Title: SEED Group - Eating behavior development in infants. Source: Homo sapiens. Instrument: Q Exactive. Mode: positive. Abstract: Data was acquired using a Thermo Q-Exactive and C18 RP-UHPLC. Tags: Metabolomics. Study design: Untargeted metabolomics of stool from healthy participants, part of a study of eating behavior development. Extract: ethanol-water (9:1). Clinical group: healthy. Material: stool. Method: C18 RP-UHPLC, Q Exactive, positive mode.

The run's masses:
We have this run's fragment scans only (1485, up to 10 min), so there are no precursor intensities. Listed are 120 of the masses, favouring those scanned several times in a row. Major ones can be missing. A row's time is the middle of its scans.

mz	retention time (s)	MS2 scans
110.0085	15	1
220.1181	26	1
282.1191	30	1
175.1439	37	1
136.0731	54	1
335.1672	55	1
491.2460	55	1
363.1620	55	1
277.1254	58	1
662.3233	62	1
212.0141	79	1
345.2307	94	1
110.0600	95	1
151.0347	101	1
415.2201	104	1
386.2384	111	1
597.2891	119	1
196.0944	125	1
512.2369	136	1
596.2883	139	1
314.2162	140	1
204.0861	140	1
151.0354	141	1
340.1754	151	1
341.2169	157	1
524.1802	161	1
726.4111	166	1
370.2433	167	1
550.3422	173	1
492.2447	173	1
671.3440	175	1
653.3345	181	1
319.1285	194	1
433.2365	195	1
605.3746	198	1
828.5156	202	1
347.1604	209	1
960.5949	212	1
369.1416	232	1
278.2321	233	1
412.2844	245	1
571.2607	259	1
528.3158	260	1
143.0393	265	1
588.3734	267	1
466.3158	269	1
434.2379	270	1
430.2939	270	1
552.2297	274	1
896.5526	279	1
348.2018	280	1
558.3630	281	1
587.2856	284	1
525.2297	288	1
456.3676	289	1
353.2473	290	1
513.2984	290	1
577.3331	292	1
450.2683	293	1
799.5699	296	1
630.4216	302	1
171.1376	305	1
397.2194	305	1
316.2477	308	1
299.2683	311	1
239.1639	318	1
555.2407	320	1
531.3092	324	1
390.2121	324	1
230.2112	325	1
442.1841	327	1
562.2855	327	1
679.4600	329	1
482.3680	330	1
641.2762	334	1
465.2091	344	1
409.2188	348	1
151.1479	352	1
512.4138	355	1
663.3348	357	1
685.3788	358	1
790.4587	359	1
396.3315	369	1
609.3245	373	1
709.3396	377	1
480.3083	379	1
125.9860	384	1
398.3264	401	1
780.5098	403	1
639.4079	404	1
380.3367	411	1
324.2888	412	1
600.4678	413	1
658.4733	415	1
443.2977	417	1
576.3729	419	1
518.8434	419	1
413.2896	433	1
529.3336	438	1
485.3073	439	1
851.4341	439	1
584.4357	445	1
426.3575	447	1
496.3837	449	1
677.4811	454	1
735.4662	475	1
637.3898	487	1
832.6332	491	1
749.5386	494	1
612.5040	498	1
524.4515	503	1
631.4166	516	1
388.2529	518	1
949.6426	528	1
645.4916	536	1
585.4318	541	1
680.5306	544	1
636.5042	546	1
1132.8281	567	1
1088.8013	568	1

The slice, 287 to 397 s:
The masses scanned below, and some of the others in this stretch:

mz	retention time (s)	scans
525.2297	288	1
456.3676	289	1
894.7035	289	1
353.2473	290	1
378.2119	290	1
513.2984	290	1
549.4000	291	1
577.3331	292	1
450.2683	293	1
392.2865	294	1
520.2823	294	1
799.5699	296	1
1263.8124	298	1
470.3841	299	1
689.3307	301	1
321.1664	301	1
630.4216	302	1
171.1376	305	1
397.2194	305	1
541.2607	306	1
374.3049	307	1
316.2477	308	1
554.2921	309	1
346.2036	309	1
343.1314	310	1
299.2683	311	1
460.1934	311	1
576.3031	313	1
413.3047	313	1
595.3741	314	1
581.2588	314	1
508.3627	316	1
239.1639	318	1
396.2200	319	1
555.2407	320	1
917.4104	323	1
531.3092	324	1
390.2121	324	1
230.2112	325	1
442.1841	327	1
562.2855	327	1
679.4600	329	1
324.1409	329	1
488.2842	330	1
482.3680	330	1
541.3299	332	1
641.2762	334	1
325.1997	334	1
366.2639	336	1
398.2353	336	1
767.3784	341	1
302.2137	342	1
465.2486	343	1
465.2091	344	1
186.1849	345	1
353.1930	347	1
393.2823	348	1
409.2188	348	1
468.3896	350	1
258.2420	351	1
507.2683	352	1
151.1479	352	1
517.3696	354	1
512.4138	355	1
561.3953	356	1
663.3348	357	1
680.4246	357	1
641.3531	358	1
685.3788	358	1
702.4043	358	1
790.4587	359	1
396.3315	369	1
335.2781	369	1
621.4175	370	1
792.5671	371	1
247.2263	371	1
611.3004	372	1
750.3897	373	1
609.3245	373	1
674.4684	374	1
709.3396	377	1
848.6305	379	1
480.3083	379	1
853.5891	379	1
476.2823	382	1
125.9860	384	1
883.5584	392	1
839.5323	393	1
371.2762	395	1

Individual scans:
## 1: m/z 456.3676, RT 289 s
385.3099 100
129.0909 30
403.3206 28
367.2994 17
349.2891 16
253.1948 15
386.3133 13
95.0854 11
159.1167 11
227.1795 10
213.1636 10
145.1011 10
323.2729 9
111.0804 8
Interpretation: [M+NH4]+ of C26H46O5; a weak lead is CC(O)C(O)CCC(C)C1CCC2C3C(O)CC4CC(O)CCC4(C)C3CC(O)C12C or something close to it. Likely class: Steroids and steroid derivatives.
Fragment ions: 403.3206 C26H43O3+ (2 H2O + NH3 lost) | 385.3099 C26H41O2+ | 367.2994 C26H39O+ | 323.2729 C24H35+ | 227.1795 C17H23+ | 213.1636 C16H21+ | 159.1167 C12H15+ | 145.1011 C11H13+ | 129.0909 C7H13O2+ | 111.0804 C7H11O+ | 95.0854 C7H11+
Chance of each structure for C26H46O5 [M+NH4]+: CC(O)C(O)CCC(C)C1CCC2C3C(O)CC4CC(O)CCC4(C)C3CC(O)C12C (22%) | CC(CCC(O)CCO)C1CCC2C3C(O)CC4CC(O)CCC4(C)C3CC(O)C12C (13%) | something else (65%)

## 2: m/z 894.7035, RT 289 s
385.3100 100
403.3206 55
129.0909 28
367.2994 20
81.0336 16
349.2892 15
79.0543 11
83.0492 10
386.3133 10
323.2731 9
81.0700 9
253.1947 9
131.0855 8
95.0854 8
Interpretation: Appears at about the same time as scan 1, and together they fit one molecule, C26H46O5, as [M+NH4]+ there and [2M+NH4]+ here. The ion is then C52H96NO10+.
Fragment ions: 403.3206 C26H43O3+ | 385.3100 C26H41O2+ | 367.2994 C26H39O+ | 349.2892 C26H37+ | 323.2731 C24H35+ | 253.1947 C19H25+ | 131.0855 C10H11+ | 129.0909 C7H13O2+ | 95.0854 C7H11+ | 83.0492 C5H7O+ | 81.0700 C6H9+ | 81.0336 C5H5O+ | 79.0543 C6H7+

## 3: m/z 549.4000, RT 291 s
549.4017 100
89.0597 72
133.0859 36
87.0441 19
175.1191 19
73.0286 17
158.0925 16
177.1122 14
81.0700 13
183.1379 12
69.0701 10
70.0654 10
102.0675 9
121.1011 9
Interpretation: Likely Arg-UDCA, CC(CCC(=O)NC(CCCNC(=N)N)C(=O)O)C1CCC2C3C(O)CC4CC(O)CCC4(C)C3CCC12C or a close isomer (C30H52N4O5, [M+H]+). Likely class: Steroids and steroid derivatives. A better scan would help confirm this.
Fragment ions: 549.4017 C30H53N4O5+ precursor | 183.1379 C11H19O2+ | 175.1191 C6H15N4O2+ | 158.0925 C6H12N3O2+ | 121.1011 C9H13+ | 87.0441 C4H7O2+ | 81.0700 C6H9+ | 73.0286 C3H5O2+ | 70.0654 C4H8N+ | 69.0701 C5H9+
Chance of each structure for C30H52N4O5 [M+H]+: Arg-UDCA, CC(CCC(=O)NC(CCCNC(=N)N)C(=O)O)C1CCC2C3C(O)CC4CC(O)CCC4(C)C3CCC12C (29%) | Arg-HDCA, CC(CCC(=O)NC(CCCNC(=N)N)C(=O)O)C1CCC2C3CC(O)C4CC(O)CCC4(C)C3CCC12C (in silico) (3%) | something else (68%)

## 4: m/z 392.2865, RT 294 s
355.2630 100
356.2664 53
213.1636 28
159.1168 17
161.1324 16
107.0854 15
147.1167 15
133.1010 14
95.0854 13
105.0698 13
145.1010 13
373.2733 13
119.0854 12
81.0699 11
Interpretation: Likely formula C24H38O4 ([M+H]+, ion C24H39O4+). The selected precursor is its M+1 isotope peak.

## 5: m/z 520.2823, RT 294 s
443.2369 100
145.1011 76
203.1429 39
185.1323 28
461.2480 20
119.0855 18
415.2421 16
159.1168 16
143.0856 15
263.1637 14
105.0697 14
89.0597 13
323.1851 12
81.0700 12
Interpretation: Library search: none. Tentative formulas, best first: C27H42N3O5S+ 0.08. Fragments with one fitting formula: 159.1168 C12H15+, 145.1011 C11H13+, 143.0856 C11H11+, 119.0855 C9H11+, 105.0697 C8H9+, 89.0597 C4H9O2+, 81.0700 C6H9+.

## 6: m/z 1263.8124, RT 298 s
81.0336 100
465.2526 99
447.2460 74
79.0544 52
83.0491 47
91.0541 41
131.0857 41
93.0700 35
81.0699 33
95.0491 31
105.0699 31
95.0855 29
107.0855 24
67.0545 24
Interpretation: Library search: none. No formula scored well. Fragments with one fitting formula: 131.0857 C10H11+, 107.0855 C8H11+, 105.0699 C8H9+, 95.0855 C7H11+, 95.0491 C6H7O+, 93.0700 C7H9+, 91.0541 C7H7+, 83.0491 C5H7O+, 81.0699 C6H9+, 81.0336 C5H5O+, 79.0544 C6H7+, 67.0545 C5H7+.

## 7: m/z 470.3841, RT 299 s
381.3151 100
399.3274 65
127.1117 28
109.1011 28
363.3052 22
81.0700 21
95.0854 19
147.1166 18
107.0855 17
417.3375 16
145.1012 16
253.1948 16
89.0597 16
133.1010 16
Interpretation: Ion formula probably C27H52NO5+. Likely class: Steroids and steroid derivatives.
Fragment ions: 417.3375 C27H45O3+ (2 H2O + NH3 lost) | 399.3274 C27H43O2+ | 381.3151 C27H41O+ | 253.1948 C19H25+ | 147.1166 C11H15+ | 145.1012 C11H13+ | 127.1117 C8H15O+ | 109.1011 C8H13+ | 107.0855 C8H11+ | 95.0854 C7H11+ | 81.0700 C6H9+

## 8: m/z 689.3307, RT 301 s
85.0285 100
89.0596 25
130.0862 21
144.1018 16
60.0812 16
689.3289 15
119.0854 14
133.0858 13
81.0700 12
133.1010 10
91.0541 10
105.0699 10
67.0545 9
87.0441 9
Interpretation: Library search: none. No formula scored well. Fragments with one fitting formula: 144.1018 C7H14NO2+, 130.0862 C6H12NO2+, 119.0854 C9H11+, 105.0699 C8H9+, 91.0541 C7H7+, 89.0596 C4H9O2+, 87.0441 C4H7O2+, 85.0285 C4H5O2+, 81.0700 C6H9+, 67.0545 C5H7+, 60.0812 C3H10N+.

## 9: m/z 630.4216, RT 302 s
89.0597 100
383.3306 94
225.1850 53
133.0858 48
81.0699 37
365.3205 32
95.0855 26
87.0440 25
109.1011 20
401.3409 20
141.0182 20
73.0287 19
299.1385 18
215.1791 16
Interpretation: Likely formula C33H56O10 ([M+NH4]+, ion C33H60NO10+).
Fragment ions: 401.3409 C27H45O2+ | 225.1850 C14H25O2+ | 215.1791 C16H23+ | 141.0182 C6H5O4+ | 109.1011 C8H13+ | 95.0855 C7H11+ | 89.0597 C4H9O2+ | 87.0440 C4H7O2+ | 81.0699 C6H9+ | 73.0287 C3H5O2+

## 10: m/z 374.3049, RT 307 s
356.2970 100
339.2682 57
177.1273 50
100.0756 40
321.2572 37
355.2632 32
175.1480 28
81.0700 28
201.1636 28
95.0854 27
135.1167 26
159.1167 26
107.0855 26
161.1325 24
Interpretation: Ion formula probably C24H40NO2+.
Fragment ions: 339.2682 C24H35O+ (H2O + NH3 lost) | 321.2572 C24H33+ (2 H2O + NH3 lost) | 201.1636 C15H21+ | 177.1273 C12H17O+ | 175.1480 C13H19+ | 161.1325 C12H17+ | 159.1167 C12H15+ | 135.1167 C10H15+ | 107.0855 C8H11+ | 100.0756 C5H10NO+ | 95.0854 C7H11+ | 81.0700 C6H9+
Chance of each structure: CC(CCC(N)=O)C1CCC2C3CC=C4CC(O)CCC4(C)C3CCC12C as [M+H]+ (18%) | CC(CCC(N)=O)C1CCC2C3C(O)CC4CC(O)CCC4(C)C3CCC12C as [M+H-H2O]+ (5%) | CC(CCC(N)=O)C1CCC2C3CC(O)C4CC(O)CCC4(C)C3CCC12C as [M+H-H2O]+ (in silico) (4%) | something else (73%)

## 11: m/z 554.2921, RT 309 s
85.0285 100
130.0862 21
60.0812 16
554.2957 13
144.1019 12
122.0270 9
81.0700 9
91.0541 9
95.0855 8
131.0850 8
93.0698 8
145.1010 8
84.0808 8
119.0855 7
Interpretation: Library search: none. Tentative formulas, best first: C32H44NO5S+ 0.61. Top candidate: [M+H]+ of C32H43NO5S. Assuming C32H44NO5S+: assigned product ions: 145.1010 C11H13+, 144.1019 C7H14NO2+, 131.0850 C10H11+, 130.0862 C6H12NO2+, 122.0270 C3H8NO2S+, 119.0855 C9H11+, 95.0855 C7H11+, 93.0698 C7H9+, 91.0541 C7H7+, 85.0285 C4H5O2+, 84.0808 C5H10N+, 81.0700 C6H9+, 60.0812 C3H10N+.

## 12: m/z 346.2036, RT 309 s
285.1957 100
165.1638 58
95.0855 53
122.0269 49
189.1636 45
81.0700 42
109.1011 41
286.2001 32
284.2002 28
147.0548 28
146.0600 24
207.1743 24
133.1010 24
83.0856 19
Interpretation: Ion formula probably C17H32NO4S+. A better scan would help confirm this.
Fragment ions: 207.1743 C14H23O+ | 189.1636 C14H21+ | 165.1638 C12H21+ | 146.0600 C9H8NO+ | 122.0269 C3H8NO2S+ | 109.1011 C8H13+ | 95.0855 C7H11+ | 83.0856 C6H11+ | 81.0700 C6H9+

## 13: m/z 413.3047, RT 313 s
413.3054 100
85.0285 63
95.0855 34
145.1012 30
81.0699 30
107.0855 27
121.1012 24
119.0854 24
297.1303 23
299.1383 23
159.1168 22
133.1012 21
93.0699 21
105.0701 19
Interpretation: Ion formula probably C27H41O3+.
Fragment ions: 413.3054 C27H41O3+ precursor | 159.1168 C12H15+ | 145.1012 C11H13+ | 121.1012 C9H13+ | 119.0854 C9H11+ | 107.0855 C8H11+ | 105.0701 C8H9+ | 95.0855 C7H11+ | 93.0699 C7H9+ | 85.0285 C4H5O2+ | 81.0699 C6H9+

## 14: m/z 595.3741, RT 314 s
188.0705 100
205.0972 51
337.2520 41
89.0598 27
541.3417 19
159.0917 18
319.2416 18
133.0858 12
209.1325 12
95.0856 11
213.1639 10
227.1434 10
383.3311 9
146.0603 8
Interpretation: Ion formula probably C35H51N2O6+. A better scan would help confirm this.
Fragment ions: 541.3417 C35H45N2O3+ (3 H2O lost) | 383.3311 C27H43O+ | 337.2520 C24H33O+ | 319.2416 C24H31+ | 227.1434 C16H19O+ | 213.1639 C16H21+ | 209.1325 C16H17+ | 205.0972 C11H13N2O2+ | 188.0705 C11H10NO2+ | 159.0917 C10H11N2+ | 146.0603 C9H8NO+ | 95.0856 C7H11+

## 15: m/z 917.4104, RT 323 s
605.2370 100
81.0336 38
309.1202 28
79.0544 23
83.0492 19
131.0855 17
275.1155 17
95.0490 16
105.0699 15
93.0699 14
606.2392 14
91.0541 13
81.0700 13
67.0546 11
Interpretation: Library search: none. No formula scored well. Fragments with one fitting formula: 131.0855 C10H11+, 105.0699 C8H9+, 95.0490 C6H7O+, 93.0699 C7H9+, 91.0541 C7H7+, 83.0492 C5H7O+, 81.0700 C6H9+, 81.0336 C5H5O+, 79.0544 C6H7+, 67.0546 C5H7+.

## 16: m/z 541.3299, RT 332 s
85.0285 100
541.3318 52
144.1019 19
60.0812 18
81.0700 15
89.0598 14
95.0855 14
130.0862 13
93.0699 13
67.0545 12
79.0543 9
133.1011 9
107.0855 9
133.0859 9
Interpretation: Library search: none. Tentative formulas, best first: C28H49N2O6S+ 0.63. Assuming C28H49N2O6S+: fragment formulas: 144.1019 C7H14NO2+, 130.0862 C6H12NO2+, 107.0855 C8H11+, 95.0855 C7H11+, 93.0699 C7H9+, 85.0285 C4H5O2+, 81.0700 C6H9+, 79.0543 C6H7+, 67.0545 C5H7+, 60.0812 C3H10N+.

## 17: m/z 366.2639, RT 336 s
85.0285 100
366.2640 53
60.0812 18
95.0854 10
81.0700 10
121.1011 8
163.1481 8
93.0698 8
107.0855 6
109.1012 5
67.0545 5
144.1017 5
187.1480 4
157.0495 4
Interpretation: Tentatively the lipid CAR 14:3 (C21H35NO4, [M+H]+).
Fragment ions: 366.2640 C21H36NO4+ precursor | 187.1480 C14H19+ | 163.1481 C12H19+ | 144.1017 C7H14NO2+ | 121.1011 C9H13+ | 109.1012 C8H13+ | 107.0855 C8H11+ | 95.0854 C7H11+ | 93.0698 C7H9+ | 85.0285 C4H5O2+ | 81.0700 C6H9+ | 67.0545 C5H7+ | 60.0812 C3H10N+

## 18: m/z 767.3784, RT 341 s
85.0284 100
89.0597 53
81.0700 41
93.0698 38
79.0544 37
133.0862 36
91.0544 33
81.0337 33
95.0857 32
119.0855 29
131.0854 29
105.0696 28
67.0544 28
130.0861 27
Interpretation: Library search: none. No formula scored well. Fragments with one fitting formula: 131.0854 C10H11+, 130.0861 C6H12NO2+, 119.0855 C9H11+, 105.0696 C8H9+, 95.0857 C7H11+, 93.0698 C7H9+, 91.0544 C7H7+, 89.0597 C4H9O2+, 85.0284 C4H5O2+, 81.0700 C6H9+, 81.0337 C5H5O+, 79.0544 C6H7+, 67.0544 C5H7+.

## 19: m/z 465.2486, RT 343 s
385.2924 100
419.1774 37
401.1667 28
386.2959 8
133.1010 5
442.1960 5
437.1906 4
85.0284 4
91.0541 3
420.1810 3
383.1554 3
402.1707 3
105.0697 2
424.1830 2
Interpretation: [M+Na]+ of C20H42O8S; a weak lead is CCCCCCCCCCCCOCCOCCOCCOCCOS(=O)(=O)O or something close to it.
Fragment ions: 385.2924 C20H42NaO5+ (SO3 lost)

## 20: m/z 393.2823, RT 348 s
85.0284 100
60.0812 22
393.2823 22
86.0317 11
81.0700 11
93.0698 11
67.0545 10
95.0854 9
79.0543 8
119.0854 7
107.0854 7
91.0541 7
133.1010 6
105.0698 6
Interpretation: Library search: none. No formula scored well. Fragments with one fitting formula: 119.0854 C9H11+, 107.0854 C8H11+, 105.0698 C8H9+, 95.0854 C7H11+, 93.0698 C7H9+, 91.0541 C7H7+, 85.0284 C4H5O2+, 81.0700 C6H9+, 79.0543 C6H7+, 67.0545 C5H7+, 60.0812 C3H10N+.

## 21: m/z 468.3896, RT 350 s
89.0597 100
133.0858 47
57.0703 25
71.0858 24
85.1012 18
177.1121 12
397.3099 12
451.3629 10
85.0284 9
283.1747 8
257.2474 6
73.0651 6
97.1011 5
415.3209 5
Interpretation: [M+NH4]+ of C24H50O7; a weak lead is Hexaethylene glycol monododecyl ether, CCCCCCCCCCCCOCCOCCOCCOCCOCCOCCO or something close to it. Likely class: Organooxygen compounds.
Fragment ions: 451.3629 C24H51O7+ (NH3 lost) | 283.1747 C12H27O7+ | 257.2474 C16H33O2+ | 97.1011 C7H13+ | 85.1012 C6H13+ | 85.0284 C4H5O2+ | 73.0651 C4H9O+ | 71.0858 C5H11+ | 57.0703 C4H9+

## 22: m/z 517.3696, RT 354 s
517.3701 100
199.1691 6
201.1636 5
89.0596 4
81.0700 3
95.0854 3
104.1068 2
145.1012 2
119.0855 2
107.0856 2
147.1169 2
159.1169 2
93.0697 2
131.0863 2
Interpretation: Ion formula probably C26H54NaO8+. Another ion of the same compound would help confirm this.
Fragment ions: 517.3701 C26H54NaO8+ precursor | 201.1636 C15H21+ | 199.1691 C12H23O2+ | 159.1169 C12H15+ | 147.1169 C11H15+ | 145.1012 C11H13+ | 131.0863 C10H11+ | 119.0855 C9H11+ | 107.0856 C8H11+ | 95.0854 C7H11+ | 93.0697 C7H9+ | 89.0596 C4H9O2+ | 81.0700 C6H9+

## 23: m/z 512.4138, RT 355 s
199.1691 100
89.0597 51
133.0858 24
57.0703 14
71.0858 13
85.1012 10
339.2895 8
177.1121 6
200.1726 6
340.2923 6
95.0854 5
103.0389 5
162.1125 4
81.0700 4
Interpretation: Likely formula C26H54O8 ([M+NH4]+, ion C26H58NO8+).
Fragment ions: 199.1691 C12H23O2+ | 177.1121 C8H17O4+ | 162.1125 C7H16NO3+ | 103.0389 C4H7O3+ | 95.0854 C7H11+ | 89.0597 C4H9O2+ | 85.1012 C6H13+ | 81.0700 C6H9+ | 71.0858 C5H11+ | 57.0703 C4H9+
Chance of each structure for C26H54O8 [M+NH4]+: Dodecylheptaglycol, CCCCCCCCCCCCOCCOCCOCCOCCOCCOCCOCCO (38%) | CCCCCCCCCCCCC(O)COCCOCCOCCOCCOCCOCCO (3%) | something else (59%)

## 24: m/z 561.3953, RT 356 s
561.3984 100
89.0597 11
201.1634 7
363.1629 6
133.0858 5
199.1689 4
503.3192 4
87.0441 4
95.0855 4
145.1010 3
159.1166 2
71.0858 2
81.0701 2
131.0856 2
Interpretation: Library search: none. No formula scored well. Fragments with one fitting formula: 159.1166 C12H15+, 145.1010 C11H13+, 131.0856 C10H11+, 95.0855 C7H11+, 89.0597 C4H9O2+, 87.0441 C4H7O2+, 81.0701 C6H9+, 71.0858 C5H11+.

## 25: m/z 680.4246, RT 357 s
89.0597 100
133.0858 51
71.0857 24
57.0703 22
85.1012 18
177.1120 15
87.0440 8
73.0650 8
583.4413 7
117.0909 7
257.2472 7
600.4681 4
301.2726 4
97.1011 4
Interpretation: [M+NH4]+ of C30H62O13S; a weak lead is CCCCCCCCCCCCOCCOCCOCCOCCOCCOCCOCCOCCOCCOS(=O)(=O)O or something close to it. Likely class: Organic sulfuric acids and derivatives.
Fragment ions: 583.4413 C30H63O10+ (H3NO3S lost) | 301.2726 C18H37O3+ | 257.2472 C16H33O2+ | 177.1120 C8H17O4+ | 117.0909 C6H13O2+ | 89.0597 C4H9O2+ | 87.0440 C4H7O2+ | 85.1012 C6H13+ | 73.0650 C4H9O+ | 71.0857 C5H11+ | 57.0703 C4H9+

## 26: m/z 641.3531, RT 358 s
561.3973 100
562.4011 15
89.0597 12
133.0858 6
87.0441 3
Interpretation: Likely formula C28H58O12S ([M+Na]+, ion C28H58NaO12S+). Another ion of the same compound would help confirm this.
Fragment ions: 561.3973 C28H58NaO9+ (SO3 lost) | 89.0597 C4H9O2+

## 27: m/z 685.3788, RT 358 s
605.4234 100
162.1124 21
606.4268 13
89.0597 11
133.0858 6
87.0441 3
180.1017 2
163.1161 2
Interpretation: Appears at about the same time as scan 25, and the two masses fit one molecule, C30H62O13S, as [M+NH4]+ there and [M+Na]+ here. So this ion is probably C30H62NaO13S+.
Fragment ions: 605.4234 C30H62NaO10+ (SO3 lost) | 89.0597 C4H9O2+
Chance of each structure for C30H62O13S [M+Na]+: CCCCCCCCCCCCOCCOCCOCCOCCOCCOCCOCCOCCOCCOS(=O)(=O)O (48%) | something else (52%)

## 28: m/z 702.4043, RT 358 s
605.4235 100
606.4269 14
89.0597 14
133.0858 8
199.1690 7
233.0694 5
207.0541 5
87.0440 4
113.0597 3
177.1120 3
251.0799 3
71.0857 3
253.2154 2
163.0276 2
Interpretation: Ion formula probably C30H65NNaO13S+. Another ion of the same compound would help confirm this.
Fragment ions: 605.4235 C30H62NaO10+ (H3NO3S lost) | 199.1690 C12H23O2+ | 89.0597 C4H9O2+ | 87.0440 C4H7O2+

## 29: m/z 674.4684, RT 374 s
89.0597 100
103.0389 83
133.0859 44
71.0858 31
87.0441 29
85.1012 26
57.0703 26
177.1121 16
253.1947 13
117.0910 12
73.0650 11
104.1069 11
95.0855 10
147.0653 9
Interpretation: [M+NH4]+ of C32H64O13; a weak lead is CCCCCCCCCCOCCOCCOCCOCCOCCOCCOCCOCCOCCOCCOCC(=O)O or something close to it.
Fragment ions: 253.1947 C19H25+ | 177.1121 C8H17O4+ | 147.0653 C6H11O4+ | 117.0910 C6H13O2+ | 103.0389 C4H7O3+ | 95.0855 C7H11+ | 89.0597 C4H9O2+ | 87.0441 C4H7O2+ | 85.1012 C6H13+ | 73.0650 C4H9O+ | 71.0858 C5H11+ | 57.0703 C4H9+

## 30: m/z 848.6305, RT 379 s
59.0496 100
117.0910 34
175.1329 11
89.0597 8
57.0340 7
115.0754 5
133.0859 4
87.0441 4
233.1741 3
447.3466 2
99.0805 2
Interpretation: [M+NH4]+ of C42H86O15, probably CC(O)COC(C)COC(C)COC(C)COC(C)COC(C)COC(C)COC(C)COC(C)COC(C)COC(C)COC(C)COC(C)COC(C)CO. Likely class: Organooxygen compounds.
Fragment ions: 175.1329 C9H19O3+ | 117.0910 C6H13O2+ | 115.0754 C6H11O2+ | 89.0597 C4H9O2+ from *COC(C)CO | 59.0496 C3H7O+ | 57.0340 C3H5O+
Chance of each structure for C42H86O15 [M+NH4]+: CC(O)COC(C)COC(C)COC(C)COC(C)COC(C)COC(C)COC(C)COC(C)COC(C)COC(C)COC(C)COC(C)COC(C)CO (78%) | something else (22%)

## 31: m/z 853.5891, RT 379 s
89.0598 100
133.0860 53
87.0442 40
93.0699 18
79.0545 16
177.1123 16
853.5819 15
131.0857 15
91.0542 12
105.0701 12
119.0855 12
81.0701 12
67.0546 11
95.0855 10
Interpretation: Appears at about the same time as scan 30, and together they fit one molecule, C42H86O15, as [M+NH4]+ there and [M+Na]+ here. Tentatively CC(O)COC(C)COC(C)COC(C)COC(C)COC(C)COC(C)COC(C)COC(C)COC(C)COC(C)COC(C)COC(C)COC(C)CO (C42H86O15, [M+Na]+). Likely class: Organooxygen compounds. Another ion of the same compound would help confirm this.
Fragment ions: 853.5819 C42H86NaO15+ precursor | 177.1123 C8H17O4+ | 131.0857 C10H11+ | 119.0855 C9H11+ | 105.0701 C8H9+ | 95.0855 C7H11+ | 93.0699 C7H9+ | 91.0542 C7H7+ | 89.0598 C4H9O2+ | 87.0442 C4H7O2+ | 81.0701 C6H9+ | 79.0545 C6H7+ | 67.0546 C5H7+

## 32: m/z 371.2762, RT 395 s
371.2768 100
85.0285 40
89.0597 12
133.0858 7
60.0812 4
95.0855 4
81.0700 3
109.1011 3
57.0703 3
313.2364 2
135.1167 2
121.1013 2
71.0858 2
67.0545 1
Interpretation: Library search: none. No formula scored well. Fragments with one fitting formula: 109.1011 C8H13+, 95.0855 C7H11+, 89.0597 C4H9O2+, 85.0285 C4H5O2+, 81.0700 C6H9+, 60.0812 C3H10N+, 57.0703 C4H9+.

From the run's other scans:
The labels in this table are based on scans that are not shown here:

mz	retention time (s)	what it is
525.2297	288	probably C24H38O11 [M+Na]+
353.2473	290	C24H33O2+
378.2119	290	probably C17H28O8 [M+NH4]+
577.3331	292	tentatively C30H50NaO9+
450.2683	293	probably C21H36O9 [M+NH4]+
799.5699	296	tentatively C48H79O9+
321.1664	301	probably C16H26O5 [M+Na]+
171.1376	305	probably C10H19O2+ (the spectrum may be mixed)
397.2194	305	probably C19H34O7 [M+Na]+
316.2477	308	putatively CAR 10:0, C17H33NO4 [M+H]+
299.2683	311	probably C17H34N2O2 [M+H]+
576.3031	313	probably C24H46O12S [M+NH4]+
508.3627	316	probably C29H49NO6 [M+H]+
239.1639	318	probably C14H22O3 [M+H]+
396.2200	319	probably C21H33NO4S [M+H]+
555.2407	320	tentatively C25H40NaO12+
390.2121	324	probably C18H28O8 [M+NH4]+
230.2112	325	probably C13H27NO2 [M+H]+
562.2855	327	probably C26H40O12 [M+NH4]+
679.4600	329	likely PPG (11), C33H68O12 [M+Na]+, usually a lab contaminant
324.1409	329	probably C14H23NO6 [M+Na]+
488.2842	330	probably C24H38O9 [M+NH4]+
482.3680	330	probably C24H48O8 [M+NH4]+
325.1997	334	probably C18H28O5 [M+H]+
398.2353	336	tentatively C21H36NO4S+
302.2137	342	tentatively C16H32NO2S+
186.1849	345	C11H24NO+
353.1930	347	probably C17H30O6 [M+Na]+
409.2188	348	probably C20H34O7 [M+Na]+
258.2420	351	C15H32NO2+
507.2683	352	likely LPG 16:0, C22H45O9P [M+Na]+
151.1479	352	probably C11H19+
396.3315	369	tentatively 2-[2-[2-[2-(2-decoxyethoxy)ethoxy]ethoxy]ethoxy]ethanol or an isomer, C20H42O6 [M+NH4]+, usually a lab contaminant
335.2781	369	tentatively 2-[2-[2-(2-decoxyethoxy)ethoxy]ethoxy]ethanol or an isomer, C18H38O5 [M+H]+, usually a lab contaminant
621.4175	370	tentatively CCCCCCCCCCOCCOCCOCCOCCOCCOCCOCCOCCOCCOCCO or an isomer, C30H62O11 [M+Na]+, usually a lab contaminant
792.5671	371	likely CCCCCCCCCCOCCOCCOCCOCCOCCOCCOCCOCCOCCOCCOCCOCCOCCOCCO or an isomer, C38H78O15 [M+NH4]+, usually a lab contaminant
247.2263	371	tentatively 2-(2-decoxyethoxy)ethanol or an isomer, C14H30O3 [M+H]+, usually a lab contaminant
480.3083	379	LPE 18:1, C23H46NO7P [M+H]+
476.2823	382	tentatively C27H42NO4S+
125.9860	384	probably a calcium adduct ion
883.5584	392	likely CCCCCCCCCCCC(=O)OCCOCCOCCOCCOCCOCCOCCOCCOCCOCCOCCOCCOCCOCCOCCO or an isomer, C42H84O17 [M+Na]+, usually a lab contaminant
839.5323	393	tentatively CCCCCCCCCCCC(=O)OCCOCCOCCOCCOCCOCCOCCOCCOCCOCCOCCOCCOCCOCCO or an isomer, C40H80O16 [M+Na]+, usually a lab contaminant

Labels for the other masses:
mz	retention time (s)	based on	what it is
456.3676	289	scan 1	tentatively CC(O)C(O)CCC(C)C1CCC2C3C(O)CC4CC(O)CCC4(C)C3CC(O)C12C or an isomer, C26H46O5 [M+NH4]+
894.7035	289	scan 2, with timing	probably [2M+NH4]+ of the molecule that gives 456.3676 (C26H46O5)
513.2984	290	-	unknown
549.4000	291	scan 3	likely Arg-UDCA or an isomer, C30H52N4O5 [M+H]+
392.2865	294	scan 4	perhaps an isotope peak of C24H39O4+
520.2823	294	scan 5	unknown
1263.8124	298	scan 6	unknown
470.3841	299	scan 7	tentatively C27H52NO5+
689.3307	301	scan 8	unknown
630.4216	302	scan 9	probably C33H56O10 [M+NH4]+
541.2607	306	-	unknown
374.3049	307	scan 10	tentatively C24H40NO2+
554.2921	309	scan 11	unknown
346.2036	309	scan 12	tentatively C17H32NO4S+
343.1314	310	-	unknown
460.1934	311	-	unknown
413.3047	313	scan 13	tentatively C27H41O3+
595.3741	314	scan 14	tentatively C35H51N2O6+
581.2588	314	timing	probably [M+Na]+ of the molecule that gives 576.3031 (C24H46O12S)
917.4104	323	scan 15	unknown
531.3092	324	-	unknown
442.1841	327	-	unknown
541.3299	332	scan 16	unknown
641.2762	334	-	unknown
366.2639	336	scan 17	tentatively CAR 14:3, C21H35NO4 [M+H]+
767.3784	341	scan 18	unknown
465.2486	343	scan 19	tentatively CCCCCCCCCCCCOCCOCCOCCOCCOS(=O)(=O)O or an isomer, C20H42O8S [M+Na]+, usually a lab contaminant
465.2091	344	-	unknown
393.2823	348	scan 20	unknown
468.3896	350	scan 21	tentatively Hexaethylene glycol monododecyl ether or an isomer, C24H50O7 [M+NH4]+, usually a lab contaminant
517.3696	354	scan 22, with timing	probably [M+Na]+ of the molecule that gives 512.4138 (C26H54O8)
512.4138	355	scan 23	probably C26H54O8 [M+NH4]+
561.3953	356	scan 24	unknown
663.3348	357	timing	probably [M+2Na-H]+ of the molecule that gives 641.3531 (C28H58O12S)
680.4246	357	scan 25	tentatively CCCCCCCCCCCCOCCOCCOCCOCCOCCOCCOCCOCCOCCOS(=O)(=O)O or an isomer, C30H62O13S [M+NH4]+, usually a lab contaminant
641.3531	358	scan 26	probably C28H58O12S [M+Na]+
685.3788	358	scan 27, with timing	probably [M+Na]+ of the molecule that gives 680.4246 (C30H62O13S), usually a lab contaminant
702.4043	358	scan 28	tentatively C30H65NNaO13S+
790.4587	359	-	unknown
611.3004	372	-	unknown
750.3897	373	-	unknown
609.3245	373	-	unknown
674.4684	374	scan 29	tentatively CCCCCCCCCCOCCOCCOCCOCCOCCOCCOCCOCCOCCOCCOCC(=O)O or an isomer, C32H64O13 [M+NH4]+, usually a lab contaminant
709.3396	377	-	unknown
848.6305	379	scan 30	likely CC(O)COC(C)COC(C)COC(C)COC(C)COC(C)COC(C)COC(C)COC(C)COC(C)COC(C)COC(C)COC(C)COC(C)CO, C42H86O15 [M+NH4]+, usually a lab contaminant
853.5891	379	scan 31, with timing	probably [M+Na]+ of the molecule that gives 848.6305 (C42H86O15), usually a lab contaminant
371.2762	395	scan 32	unknown

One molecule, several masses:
- At 289 s, 2 masses probably come from one molecule, tentatively CC(O)C(O)CCC(C)C1CCC2C3C(O)CC4CC(O)CCC4(C)C3CC(O)C12C or an isomer (C26H46O5): 456.3676 [M+NH4]+ and 894.7035 [2M+NH4]+.
- At 313 s, 2 masses probably come from one molecule, C24H46O12S: 576.3031 [M+NH4]+ and 581.2588 [M+Na]+.
- At 355 s, 2 masses probably come from one molecule, C26H54O8: 512.4138 [M+NH4]+ and 517.3696 [M+Na]+.
- At 357 s, 2 masses probably come from one molecule, tentatively CCCCCCCCCCCCOCCOCCOCCOCCOCCOCCOCCOCCOCCOS(=O)(=O)O or an isomer (C30H62O13S), usually a lab contaminant: 680.4246 [M+NH4]+ and 685.3788 [M+Na]+.
- At 358 s, 2 masses probably come from one molecule, C28H58O12S: 641.3531 [M+Na]+ and 663.3348 [M+2Na-H]+.
- At 379 s, 2 masses probably come from one molecule, likely CC(O)COC(C)COC(C)COC(C)COC(C)COC(C)COC(C)COC(C)COC(C)COC(C)COC(C)COC(C)COC(C)COC(C)CO (C42H86O15), usually a lab contaminant: 848.6305 [M+NH4]+ and 853.5891 [M+Na]+.